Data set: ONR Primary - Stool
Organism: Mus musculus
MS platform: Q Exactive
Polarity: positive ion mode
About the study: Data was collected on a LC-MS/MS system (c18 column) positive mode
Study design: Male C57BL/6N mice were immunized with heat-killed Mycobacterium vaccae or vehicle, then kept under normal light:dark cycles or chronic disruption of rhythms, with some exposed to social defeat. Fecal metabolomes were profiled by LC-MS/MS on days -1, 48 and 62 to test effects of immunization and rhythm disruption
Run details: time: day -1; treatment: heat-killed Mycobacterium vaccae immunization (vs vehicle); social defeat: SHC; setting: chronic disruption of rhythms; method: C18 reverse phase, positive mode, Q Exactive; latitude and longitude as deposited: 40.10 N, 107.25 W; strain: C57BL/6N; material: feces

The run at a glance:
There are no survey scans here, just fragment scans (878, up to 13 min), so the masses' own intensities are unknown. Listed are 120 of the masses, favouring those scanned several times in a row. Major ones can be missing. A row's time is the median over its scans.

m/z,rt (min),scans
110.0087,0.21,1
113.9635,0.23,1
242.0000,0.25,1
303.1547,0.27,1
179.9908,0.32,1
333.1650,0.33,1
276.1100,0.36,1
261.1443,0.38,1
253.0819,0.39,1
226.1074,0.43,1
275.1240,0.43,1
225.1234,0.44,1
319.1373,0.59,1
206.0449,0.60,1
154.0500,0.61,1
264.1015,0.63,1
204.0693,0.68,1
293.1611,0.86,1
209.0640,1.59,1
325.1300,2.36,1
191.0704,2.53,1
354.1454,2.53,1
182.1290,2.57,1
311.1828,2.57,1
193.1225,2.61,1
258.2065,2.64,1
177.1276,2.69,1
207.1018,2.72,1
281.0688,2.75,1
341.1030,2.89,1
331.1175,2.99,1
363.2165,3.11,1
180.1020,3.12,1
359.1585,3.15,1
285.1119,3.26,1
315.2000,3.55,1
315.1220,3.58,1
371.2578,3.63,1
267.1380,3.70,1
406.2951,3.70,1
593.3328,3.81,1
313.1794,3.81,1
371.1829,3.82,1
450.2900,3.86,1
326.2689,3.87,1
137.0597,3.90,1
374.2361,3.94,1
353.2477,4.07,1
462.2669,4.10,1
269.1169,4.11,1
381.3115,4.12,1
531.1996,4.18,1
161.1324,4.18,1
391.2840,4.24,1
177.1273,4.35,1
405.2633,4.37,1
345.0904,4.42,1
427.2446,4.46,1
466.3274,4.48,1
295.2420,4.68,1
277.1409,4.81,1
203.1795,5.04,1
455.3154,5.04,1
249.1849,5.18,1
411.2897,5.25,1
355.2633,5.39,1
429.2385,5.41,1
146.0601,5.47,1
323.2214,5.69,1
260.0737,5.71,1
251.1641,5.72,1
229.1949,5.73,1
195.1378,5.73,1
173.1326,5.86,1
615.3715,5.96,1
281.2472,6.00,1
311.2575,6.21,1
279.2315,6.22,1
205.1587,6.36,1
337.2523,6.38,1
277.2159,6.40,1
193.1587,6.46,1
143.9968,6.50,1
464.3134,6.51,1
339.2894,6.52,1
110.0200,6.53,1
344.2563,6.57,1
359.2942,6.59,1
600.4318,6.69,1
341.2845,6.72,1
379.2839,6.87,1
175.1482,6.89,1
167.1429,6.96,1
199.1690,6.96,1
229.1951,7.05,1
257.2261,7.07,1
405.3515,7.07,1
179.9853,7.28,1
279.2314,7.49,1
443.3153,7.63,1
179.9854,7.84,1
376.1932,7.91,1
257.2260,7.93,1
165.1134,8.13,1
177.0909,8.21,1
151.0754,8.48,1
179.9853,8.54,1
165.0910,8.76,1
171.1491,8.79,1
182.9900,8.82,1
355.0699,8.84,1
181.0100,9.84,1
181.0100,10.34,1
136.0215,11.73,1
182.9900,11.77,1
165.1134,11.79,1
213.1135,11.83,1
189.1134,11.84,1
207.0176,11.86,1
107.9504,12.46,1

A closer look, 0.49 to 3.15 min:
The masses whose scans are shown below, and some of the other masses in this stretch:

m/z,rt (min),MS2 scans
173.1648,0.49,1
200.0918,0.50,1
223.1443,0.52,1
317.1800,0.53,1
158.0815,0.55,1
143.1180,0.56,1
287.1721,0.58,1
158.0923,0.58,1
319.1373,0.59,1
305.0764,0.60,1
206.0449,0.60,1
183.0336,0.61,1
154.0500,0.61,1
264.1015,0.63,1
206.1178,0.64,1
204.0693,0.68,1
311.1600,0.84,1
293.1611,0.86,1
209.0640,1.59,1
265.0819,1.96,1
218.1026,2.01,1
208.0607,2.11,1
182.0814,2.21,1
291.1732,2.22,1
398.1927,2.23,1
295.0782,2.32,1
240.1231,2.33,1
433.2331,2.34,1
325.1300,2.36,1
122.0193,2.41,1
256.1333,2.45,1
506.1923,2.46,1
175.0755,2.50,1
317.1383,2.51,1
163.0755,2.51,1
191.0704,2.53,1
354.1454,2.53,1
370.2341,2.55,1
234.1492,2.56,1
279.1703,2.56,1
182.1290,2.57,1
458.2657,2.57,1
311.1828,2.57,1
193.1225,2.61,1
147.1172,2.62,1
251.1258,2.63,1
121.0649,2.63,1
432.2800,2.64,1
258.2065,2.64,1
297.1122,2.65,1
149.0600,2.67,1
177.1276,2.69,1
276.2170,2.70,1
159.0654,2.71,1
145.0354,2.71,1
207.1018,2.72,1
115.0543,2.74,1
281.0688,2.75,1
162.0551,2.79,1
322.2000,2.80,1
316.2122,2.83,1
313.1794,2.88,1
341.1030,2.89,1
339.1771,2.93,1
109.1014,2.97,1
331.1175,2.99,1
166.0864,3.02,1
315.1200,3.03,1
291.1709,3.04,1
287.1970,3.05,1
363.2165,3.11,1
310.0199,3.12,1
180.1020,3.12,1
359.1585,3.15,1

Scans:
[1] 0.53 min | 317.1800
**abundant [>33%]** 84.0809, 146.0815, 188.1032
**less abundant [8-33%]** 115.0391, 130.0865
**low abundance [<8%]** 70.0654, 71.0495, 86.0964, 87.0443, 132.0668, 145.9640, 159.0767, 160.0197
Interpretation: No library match. Formula: undetermined. Fragments with one fitting formula: 146.0815 C6H12NO3+, 130.0865 C6H12NO2+, 115.0391 C5H7O3+, 87.0443 C4H7O2+, 84.0809 C5H10N+.

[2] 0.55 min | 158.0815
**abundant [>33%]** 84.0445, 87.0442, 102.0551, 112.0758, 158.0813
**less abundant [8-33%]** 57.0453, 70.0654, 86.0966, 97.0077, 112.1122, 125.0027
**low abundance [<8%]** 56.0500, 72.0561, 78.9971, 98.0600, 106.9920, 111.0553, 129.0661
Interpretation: Ion C7H12NO3+, likely [M+H]+ of C7H11NO3; structure open. This scan alone may not settle the call. Estimated probability 0.76.
Peaks: m/z 70.0654 C4H8N+ (loss of C3H4O3) | m/z 84.0445 C4H6NO+ (loss of C3H6O2) | m/z 86.0966 C5H12N+ (loss of C2O3) | m/z 87.0442 C4H7O2+ (loss of C3H5NO) | m/z 98.0600 C5H8NO+ (loss of C2H4O2) | m/z 102.0551 C4H8NO2+ (loss of C3H4O) | m/z 112.0758 C6H10NO+ (loss of CH2O2) | m/z 158.0813 precursor

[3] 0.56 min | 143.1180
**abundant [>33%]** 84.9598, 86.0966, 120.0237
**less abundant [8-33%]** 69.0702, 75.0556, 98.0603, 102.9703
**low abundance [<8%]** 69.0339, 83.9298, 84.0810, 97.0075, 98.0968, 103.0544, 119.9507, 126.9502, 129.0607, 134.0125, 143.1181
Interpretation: Ion C7H15N2O+, likely [M+H]+ of C7H14N2O; structure open. Estimated probability 0.84.
Peaks: m/z 69.0702 C5H9+ (loss of C2H6N2O) | m/z 75.0556 C2H7N2O+ (loss of C5H8) | m/z 86.0966 C5H12N+ (loss of C2H3NO) | m/z 98.0603 C5H8NO+ (loss of C2H7N) | m/z 143.1181 precursor

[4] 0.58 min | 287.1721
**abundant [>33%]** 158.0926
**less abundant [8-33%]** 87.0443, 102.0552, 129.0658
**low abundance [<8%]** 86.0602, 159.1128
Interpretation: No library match. Formula candidates: C12H23N4O4+, score 0.12. Fragments with one fitting formula: 159.1128 C7H15N2O2+, 158.0926 C6H12N3O2+, 129.0658 C5H9N2O2+, 102.0552 C4H8NO2+, 87.0443 C4H7O2+.

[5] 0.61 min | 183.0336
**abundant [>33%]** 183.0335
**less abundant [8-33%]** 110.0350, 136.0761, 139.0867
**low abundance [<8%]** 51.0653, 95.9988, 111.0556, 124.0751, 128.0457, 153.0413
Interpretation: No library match. Formula: undetermined. Fragments with one fitting formula: 110.0350 C4H4N3O+.

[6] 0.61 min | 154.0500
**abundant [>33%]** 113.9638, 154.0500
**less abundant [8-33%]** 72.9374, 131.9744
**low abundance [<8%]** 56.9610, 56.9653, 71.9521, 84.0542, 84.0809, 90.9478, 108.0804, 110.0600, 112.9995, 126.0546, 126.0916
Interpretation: Reads as inorganic or metal-containing ion. Estimated probability 0.80.

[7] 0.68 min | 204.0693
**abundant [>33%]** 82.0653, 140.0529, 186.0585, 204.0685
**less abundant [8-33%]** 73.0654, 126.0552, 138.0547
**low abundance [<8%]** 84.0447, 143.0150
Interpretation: Ion C8H14NO3S+, likely [M+H]+ of C8H13NO3S; structure open. This scan alone may not settle the call. Estimated probability 0.75.
Peaks: m/z 73.0654 C4H9O+ | m/z 82.0653 C5H8N+ | m/z 84.0447 C4H6NO+ | m/z 126.0552 C6H8NO2+ (loss of C2H6OS) | m/z 138.0547 C7H8NO2+ | m/z 140.0529 C7H10NS+ (loss of CH2O2 + H2O) | m/z 186.0585 C8H12NO2S+ (loss of H2O) | m/z 204.0685 precursor

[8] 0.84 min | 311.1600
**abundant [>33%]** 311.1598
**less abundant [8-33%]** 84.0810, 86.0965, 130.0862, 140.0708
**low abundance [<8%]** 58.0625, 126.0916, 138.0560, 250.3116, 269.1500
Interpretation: Ion C15H23N2O5+, likely [M+H]+ of C15H22N2O5; structure open. Estimated probability 0.80. Class: Carboxylic acids and derivatives.
Peaks: m/z 84.0810 C5H10N+ | m/z 86.0965 C5H12N+ | m/z 126.0916 C7H12NO+ | m/z 130.0862 C6H12NO2+ | m/z 138.0560 C7H8NO2+ | m/z 140.0708 C7H10NO2+ | m/z 269.1500 C13H21N2O4+ (loss of C2H2O) | m/z 311.1598 precursor

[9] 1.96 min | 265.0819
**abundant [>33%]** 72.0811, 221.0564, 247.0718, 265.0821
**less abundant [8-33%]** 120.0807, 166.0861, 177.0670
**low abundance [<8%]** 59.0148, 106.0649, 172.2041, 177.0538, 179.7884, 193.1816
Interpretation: Tentative composition C12H13N2O5+. Estimated probability 0.64.
Peaks: m/z 106.0649 C7H8N+ | m/z 120.0807 C8H10N+ | m/z 166.0861 C9H12NO2+ (loss of C3HNO3) | m/z 177.0538 C10H9O3+ (loss of C2H4N2O2) | m/z 177.0670 C9H9N2O2+ (loss of C3H4O3) | m/z 221.0564 C10H9N2O4+ (loss of C2H4O) | m/z 247.0718 C12H11N2O4+ (loss of H2O) | m/z 265.0821 precursor

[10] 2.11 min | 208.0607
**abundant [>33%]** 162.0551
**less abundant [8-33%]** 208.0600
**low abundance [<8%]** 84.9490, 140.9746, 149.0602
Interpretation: Ion C10H10NO4+, likely [M+H]+ of C10H9NO4; structure open. Estimated probability 0.74.
Peaks: m/z 149.0602 C9H9O2+ (loss of CHNO2) | m/z 162.0551 C9H8NO2+ (loss of CH2O2) | m/z 208.0600 precursor
Ranked candidates for C10H9NO4 [M+H]+: 6,8-dihydroxy-3,4-dihydroisoquinoline-3-carboxylic acid, O=C(O)C1Cc2cc(O)cc(O)c2C=N1 0.11 | something else 0.89

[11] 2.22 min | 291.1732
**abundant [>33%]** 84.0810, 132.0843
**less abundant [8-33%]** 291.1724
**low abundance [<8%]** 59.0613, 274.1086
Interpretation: Ion C13H27N2O3S+, likely [M+H]+ of C13H26N2O3S; structure open. Estimated probability 0.91. Class: Carboxylic acids and derivatives. This scan alone may not settle the call.
Peaks: m/z 84.0810 C5H10N+ | m/z 132.0843 C6H14NS+ | m/z 291.1724 precursor

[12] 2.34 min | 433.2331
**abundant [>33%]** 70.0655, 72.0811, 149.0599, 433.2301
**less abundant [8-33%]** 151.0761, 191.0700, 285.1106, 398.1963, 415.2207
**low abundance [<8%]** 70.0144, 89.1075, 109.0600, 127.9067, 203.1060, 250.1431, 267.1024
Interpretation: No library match. Formula: undetermined. Losses from the precursor: H2O + NH3 to 398.1963. Fragments with one fitting formula: 151.0761 C9H11O2+, 89.1075 C4H13N2+, 72.0811 C4H10N+, 70.0655 C4H8N+.

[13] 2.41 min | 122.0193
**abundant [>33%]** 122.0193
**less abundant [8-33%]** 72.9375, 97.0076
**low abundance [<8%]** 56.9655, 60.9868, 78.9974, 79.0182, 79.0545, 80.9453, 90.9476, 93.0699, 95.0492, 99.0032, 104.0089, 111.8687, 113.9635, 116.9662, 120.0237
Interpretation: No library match. Formula: undetermined.

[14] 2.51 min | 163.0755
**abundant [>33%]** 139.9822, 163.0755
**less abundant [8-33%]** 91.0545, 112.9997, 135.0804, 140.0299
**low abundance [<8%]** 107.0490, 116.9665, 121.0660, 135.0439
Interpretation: Tentative composition C10H11O2+. Possibly formed in the source.

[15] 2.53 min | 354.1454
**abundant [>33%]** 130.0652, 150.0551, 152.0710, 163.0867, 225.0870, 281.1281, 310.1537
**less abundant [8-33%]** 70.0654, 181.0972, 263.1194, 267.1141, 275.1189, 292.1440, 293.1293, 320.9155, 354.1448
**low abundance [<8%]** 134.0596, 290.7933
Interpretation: Ion C19H20N3O4+, likely [M+H]+ of C19H19N3O4; structure open. Estimated probability 0.85.
Peaks: m/z 70.0654 C4H8N+ | m/z 130.0652 C9H8N+ | m/z 134.0596 C8H8NO+ | m/z 150.0551 C8H8NO2+ | m/z 152.0710 C8H10NO2+ | m/z 163.0867 C9H11N2O+ | m/z 181.0972 C9H13N2O2+ | m/z 225.0870 C10H13N2O4+ | m/z 267.1141 C16H15N2O2+ (loss of C3H5NO2) | m/z 275.1189 C18H15N2O+ (loss of CH5NO3) | m/z 281.1281 C17H17N2O2+ (loss of C2H3NO2) | m/z 292.1440 C18H18N3O+ (loss of CH2O3) | m/z 293.1293 C18H17N2O2+ (loss of CH3NO2) | m/z 354.1448 precursor
Ranked candidates for C19H19N3O4 [M+H]+: Cc1ncc(CO)c(C2NC(C(=O)O)Cc3c2[nH]c2ccccc32)c1O 0.46 | Cc1ncc(CO)c(C=NC(Cc2c[nH]c3ccccc23)C(=O)O)c1O 0.09 | O=C(O)C1=CC(=CC=NC(Cc2c[nH]c3ccccc23)C(=O)O)CCN1 0.03 | something else 0.42

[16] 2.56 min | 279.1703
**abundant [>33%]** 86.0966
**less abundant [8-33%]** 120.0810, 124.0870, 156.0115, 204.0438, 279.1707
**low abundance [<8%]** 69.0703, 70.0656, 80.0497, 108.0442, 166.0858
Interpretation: Ion C15H23N2O3+, likely [M+H]+ of C15H22N2O3; structure open. Estimated probability 0.99. Class: Carboxylic acids and derivatives.
Peaks: m/z 69.0703 C5H9+ | m/z 86.0966 C5H12N+ | m/z 120.0810 C8H10N+ | m/z 279.1707 precursor
Ranked candidates for C15H22N2O3 [M+H]+: H-Ile-Phe, CCC(C)C(N)C(=O)NC(Cc1ccccc1)C(=O)O 0.16 | H-Leu-Phe-OH, CC(C)CC(N)C(=O)NC(Cc1ccccc1)C(=O)O 0.12 | something else 0.72

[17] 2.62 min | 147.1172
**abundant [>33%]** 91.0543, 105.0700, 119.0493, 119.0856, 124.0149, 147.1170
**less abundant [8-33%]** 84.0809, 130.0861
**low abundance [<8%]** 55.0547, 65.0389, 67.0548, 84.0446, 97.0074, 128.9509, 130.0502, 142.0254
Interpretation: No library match. Formula: undetermined. Losses from the precursor: C2H4 to 119.0856, C3H6 to 105.0700, C4H8 to 91.0543. Fragments with one fitting formula: 119.0856 C9H11+, 105.0700 C8H9+, 91.0543 C7H7+.

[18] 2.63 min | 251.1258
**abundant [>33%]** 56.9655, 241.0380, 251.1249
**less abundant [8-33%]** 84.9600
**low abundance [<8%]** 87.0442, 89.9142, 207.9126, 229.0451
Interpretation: Tentative composition C12H20NaO4+. This scan alone may not settle the call.

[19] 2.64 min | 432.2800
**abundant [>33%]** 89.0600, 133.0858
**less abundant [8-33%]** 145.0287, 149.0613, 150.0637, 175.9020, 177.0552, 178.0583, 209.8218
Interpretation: Likely Nonaethylene glycol, OCCOCCOCCOCCOCCOCCOCCOCCOCCO (C18H38O10, [M+NH4]+). Estimated probability 0.81. Class: Organooxygen compounds.
Peaks: m/z 89.0600 C4H9O2+ (piece *CCOCCO) | m/z 133.0858 C6H13O3+ (piece *CCOCCOCCO) | m/z 145.0287 C9H5O2+ | m/z 177.0552 C10H9O3+
Ranked candidates for C18H38O10 [M+NH4]+: Nonaethylene glycol, OCCOCCOCCOCCOCCOCCOCCOCCOCCO 0.81 | something else 0.19

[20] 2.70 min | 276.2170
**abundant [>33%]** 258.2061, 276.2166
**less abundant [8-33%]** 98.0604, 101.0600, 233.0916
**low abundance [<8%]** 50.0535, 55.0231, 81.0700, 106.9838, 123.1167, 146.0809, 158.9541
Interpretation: Tentative composition C14H30NO4+. Estimated probability 0.73.
Peaks: m/z 81.0700 C6H9+ | m/z 98.0604 C5H8NO+ | m/z 101.0600 C5H9O2+ | m/z 123.1167 C9H15+ | m/z 146.0809 C6H12NO3+ | m/z 258.2061 C14H28NO3+ (loss of H2O) | m/z 276.2166 precursor
Ranked candidates for C14H29NO4 [M+H]+: 2-(hydroxymethyl)-1-octylpiperidine-3,4,5-triol, CCCCCCCCN1CC(O)C(O)C(O)C1CO 0.38 | CCCCCCCCC(O)C1NC(CO)C(O)C1O 0.04 | 2,5-bis(hydroxymethyl)-1-octylpyrrolidine-3,4-diol, CCCCCCCCN1C(CO)C(O)C(O)C1CO 0.04 | 1-(4-ethylhexyl)-2-(hydroxymethyl)piperidine-3,4,5-triol, CCC(CC)CCCN1CC(O)C(O)C(O)C1CO 0.04 | something else 0.50

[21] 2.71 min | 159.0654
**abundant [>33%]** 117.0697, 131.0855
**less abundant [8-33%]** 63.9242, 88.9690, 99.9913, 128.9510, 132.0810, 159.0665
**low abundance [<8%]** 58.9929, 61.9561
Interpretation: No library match. Formula: undetermined. Losses from the precursor: C3H9N to 99.9913.

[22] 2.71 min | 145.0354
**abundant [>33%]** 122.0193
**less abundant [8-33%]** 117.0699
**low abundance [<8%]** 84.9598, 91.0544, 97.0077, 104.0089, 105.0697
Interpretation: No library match. Formula: undetermined.

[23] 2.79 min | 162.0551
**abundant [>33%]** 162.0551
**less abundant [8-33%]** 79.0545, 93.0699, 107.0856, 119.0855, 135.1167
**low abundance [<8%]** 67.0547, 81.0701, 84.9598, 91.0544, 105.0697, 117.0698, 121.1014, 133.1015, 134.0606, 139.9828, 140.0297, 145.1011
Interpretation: Tentative composition C9H8NO2+.

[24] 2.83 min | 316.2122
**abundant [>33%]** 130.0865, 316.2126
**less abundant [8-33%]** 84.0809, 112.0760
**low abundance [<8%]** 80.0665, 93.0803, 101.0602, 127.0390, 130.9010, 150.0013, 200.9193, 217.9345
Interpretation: Ion C16H30NO5+, likely [M+H]+ of C16H29NO5; structure open. Estimated probability 0.72.
Peaks: m/z 84.0809 C5H10N+ | m/z 112.0760 C6H10NO+ | m/z 127.0390 C6H7O3+ | m/z 130.0865 C6H12NO2+ | m/z 316.2126 precursor

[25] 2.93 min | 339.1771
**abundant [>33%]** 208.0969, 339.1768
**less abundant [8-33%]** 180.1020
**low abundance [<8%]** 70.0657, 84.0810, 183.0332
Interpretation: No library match. Formula: undetermined. Fragments with one fitting formula: 84.0810 C5H10N+, 70.0657 C4H8N+.

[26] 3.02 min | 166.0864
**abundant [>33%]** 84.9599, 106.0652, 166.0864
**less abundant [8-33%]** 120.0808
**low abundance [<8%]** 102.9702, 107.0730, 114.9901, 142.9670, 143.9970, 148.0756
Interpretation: Ion C9H12NO2+, likely [M+H]+ of C9H11NO2; structure open. Estimated probability 0.92.
Peaks: m/z 106.0652 C7H8N+ (loss of C2H4O2) | m/z 107.0730 C7H9N+• | m/z 120.0808 C8H10N+ (loss of CH2O2) | m/z 148.0756 C9H10NO+ (loss of H2O) | m/z 166.0864 precursor
Ranked candidates for C9H11NO2 [M+H]+: 3-(4-Aminophenyl)propionic acid, Nc1ccc(CCC(=O)O)cc1 0.42 | 3-(3-aminophenyl)propanoic acid, Nc1cccc(CCC(=O)O)c1 0.03 | something else 0.55

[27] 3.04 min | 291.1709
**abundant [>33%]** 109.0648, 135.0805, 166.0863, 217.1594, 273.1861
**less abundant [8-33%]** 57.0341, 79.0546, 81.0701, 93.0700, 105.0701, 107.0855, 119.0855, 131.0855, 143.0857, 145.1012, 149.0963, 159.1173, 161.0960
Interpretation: Tentative composition C16H23N2O3+. Estimated probability 0.54.
Peaks: m/z 57.0341 C3H5O+ | m/z 79.0546 C6H7+ | m/z 81.0701 C6H9+ | m/z 93.0700 C7H9+ | m/z 105.0701 C8H9+ | m/z 107.0855 C8H11+ | m/z 109.0648 C7H9O+ | m/z 119.0855 C9H11+ | m/z 131.0855 C10H11+ | m/z 135.0805 C9H11O+ | m/z 143.0857 C11H11+ | m/z 145.1012 C11H13+ | m/z 149.0963 C10H13O+ | m/z 159.1173 C12H15+ | m/z 161.0960 C11H13O+ | m/z 166.0863 C9H12NO2+ | m/z 217.1594 C15H21O+ (loss of CH2N2O2)

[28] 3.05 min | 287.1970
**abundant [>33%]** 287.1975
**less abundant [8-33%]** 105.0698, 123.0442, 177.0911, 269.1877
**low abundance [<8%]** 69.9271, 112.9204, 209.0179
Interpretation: Composition C14H27N2O4+; not identified further. This scan alone may not settle the call. Estimated probability 0.93.
Peaks: m/z 105.0698 C8H9+ | m/z 123.0442 C7H7O2+ | m/z 177.0911 C11H13O2+ | m/z 287.1975 precursor

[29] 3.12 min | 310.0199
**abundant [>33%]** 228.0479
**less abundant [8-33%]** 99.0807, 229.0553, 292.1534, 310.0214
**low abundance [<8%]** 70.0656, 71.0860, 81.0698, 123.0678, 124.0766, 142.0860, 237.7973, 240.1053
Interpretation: Tentative composition C13H12NO4S2+. Estimated probability 0.60.
Peaks: m/z 228.0479 C13H10NOS+ (loss of H2O3S) | m/z 229.0553 C13H11NOS+• | m/z 310.0214 precursor

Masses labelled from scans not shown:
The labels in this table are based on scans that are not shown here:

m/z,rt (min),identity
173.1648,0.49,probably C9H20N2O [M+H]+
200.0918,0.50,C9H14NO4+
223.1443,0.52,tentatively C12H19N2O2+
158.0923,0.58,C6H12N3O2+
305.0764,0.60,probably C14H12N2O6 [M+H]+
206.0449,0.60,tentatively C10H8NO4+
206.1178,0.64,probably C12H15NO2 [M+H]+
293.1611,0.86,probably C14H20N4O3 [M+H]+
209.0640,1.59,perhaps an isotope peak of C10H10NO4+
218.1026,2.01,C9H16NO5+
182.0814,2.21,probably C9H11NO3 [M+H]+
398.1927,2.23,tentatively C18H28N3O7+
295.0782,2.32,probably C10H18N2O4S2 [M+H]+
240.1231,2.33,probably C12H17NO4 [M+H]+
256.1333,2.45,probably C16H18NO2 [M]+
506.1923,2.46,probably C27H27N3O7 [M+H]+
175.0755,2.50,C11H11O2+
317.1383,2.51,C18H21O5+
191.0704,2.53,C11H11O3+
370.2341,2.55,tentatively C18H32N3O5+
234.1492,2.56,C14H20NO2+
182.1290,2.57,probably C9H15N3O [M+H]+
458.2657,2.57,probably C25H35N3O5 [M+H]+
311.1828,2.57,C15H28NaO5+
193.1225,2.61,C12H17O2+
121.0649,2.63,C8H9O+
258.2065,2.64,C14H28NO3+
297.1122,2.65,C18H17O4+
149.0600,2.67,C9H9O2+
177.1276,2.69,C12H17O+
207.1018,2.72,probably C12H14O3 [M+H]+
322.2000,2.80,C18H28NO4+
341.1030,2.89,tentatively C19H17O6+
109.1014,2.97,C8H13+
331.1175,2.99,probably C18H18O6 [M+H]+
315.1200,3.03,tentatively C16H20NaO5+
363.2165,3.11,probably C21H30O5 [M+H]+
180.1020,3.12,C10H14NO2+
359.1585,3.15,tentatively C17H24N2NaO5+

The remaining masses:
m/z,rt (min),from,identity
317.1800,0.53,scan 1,no label
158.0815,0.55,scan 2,probably C7H11NO3 [M+H]+
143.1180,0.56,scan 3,probably C7H14N2O [M+H]+
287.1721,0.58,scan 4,no label
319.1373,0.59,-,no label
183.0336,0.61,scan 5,no label
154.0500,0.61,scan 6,probably an inorganic or metal-containing ion
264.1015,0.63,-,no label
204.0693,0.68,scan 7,probably C8H13NO3S [M+H]+
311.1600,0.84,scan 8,probably C15H22N2O5 [M+H]+
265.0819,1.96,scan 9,tentatively C12H13N2O5+
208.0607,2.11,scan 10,probably C10H9NO4 [M+H]+
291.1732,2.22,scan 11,probably C13H26N2O3S [M+H]+
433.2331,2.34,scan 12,no label
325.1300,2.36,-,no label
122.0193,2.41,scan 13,no label
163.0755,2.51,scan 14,tentatively C10H11O2+
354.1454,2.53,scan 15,probably C19H19N3O4 [M+H]+
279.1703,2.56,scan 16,probably C15H22N2O3 [M+H]+
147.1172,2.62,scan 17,no label
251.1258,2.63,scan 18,tentatively C12H20NaO4+
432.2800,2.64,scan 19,"likely Nonaethylene glycol, C18H38O10 [M+NH4]+, usually a lab contaminant"
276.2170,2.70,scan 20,tentatively C14H30NO4+
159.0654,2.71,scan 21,no label
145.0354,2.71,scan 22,no label
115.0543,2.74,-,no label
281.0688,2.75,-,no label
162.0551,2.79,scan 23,tentatively C9H8NO2+
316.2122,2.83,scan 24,probably C16H29NO5 [M+H]+
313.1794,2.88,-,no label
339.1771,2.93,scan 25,no label
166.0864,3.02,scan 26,probably C9H11NO2 [M+H]+
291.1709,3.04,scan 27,tentatively C16H23N2O3+
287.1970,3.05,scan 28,probably C14H27N2O4+
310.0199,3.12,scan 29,tentatively C13H12NO4S2+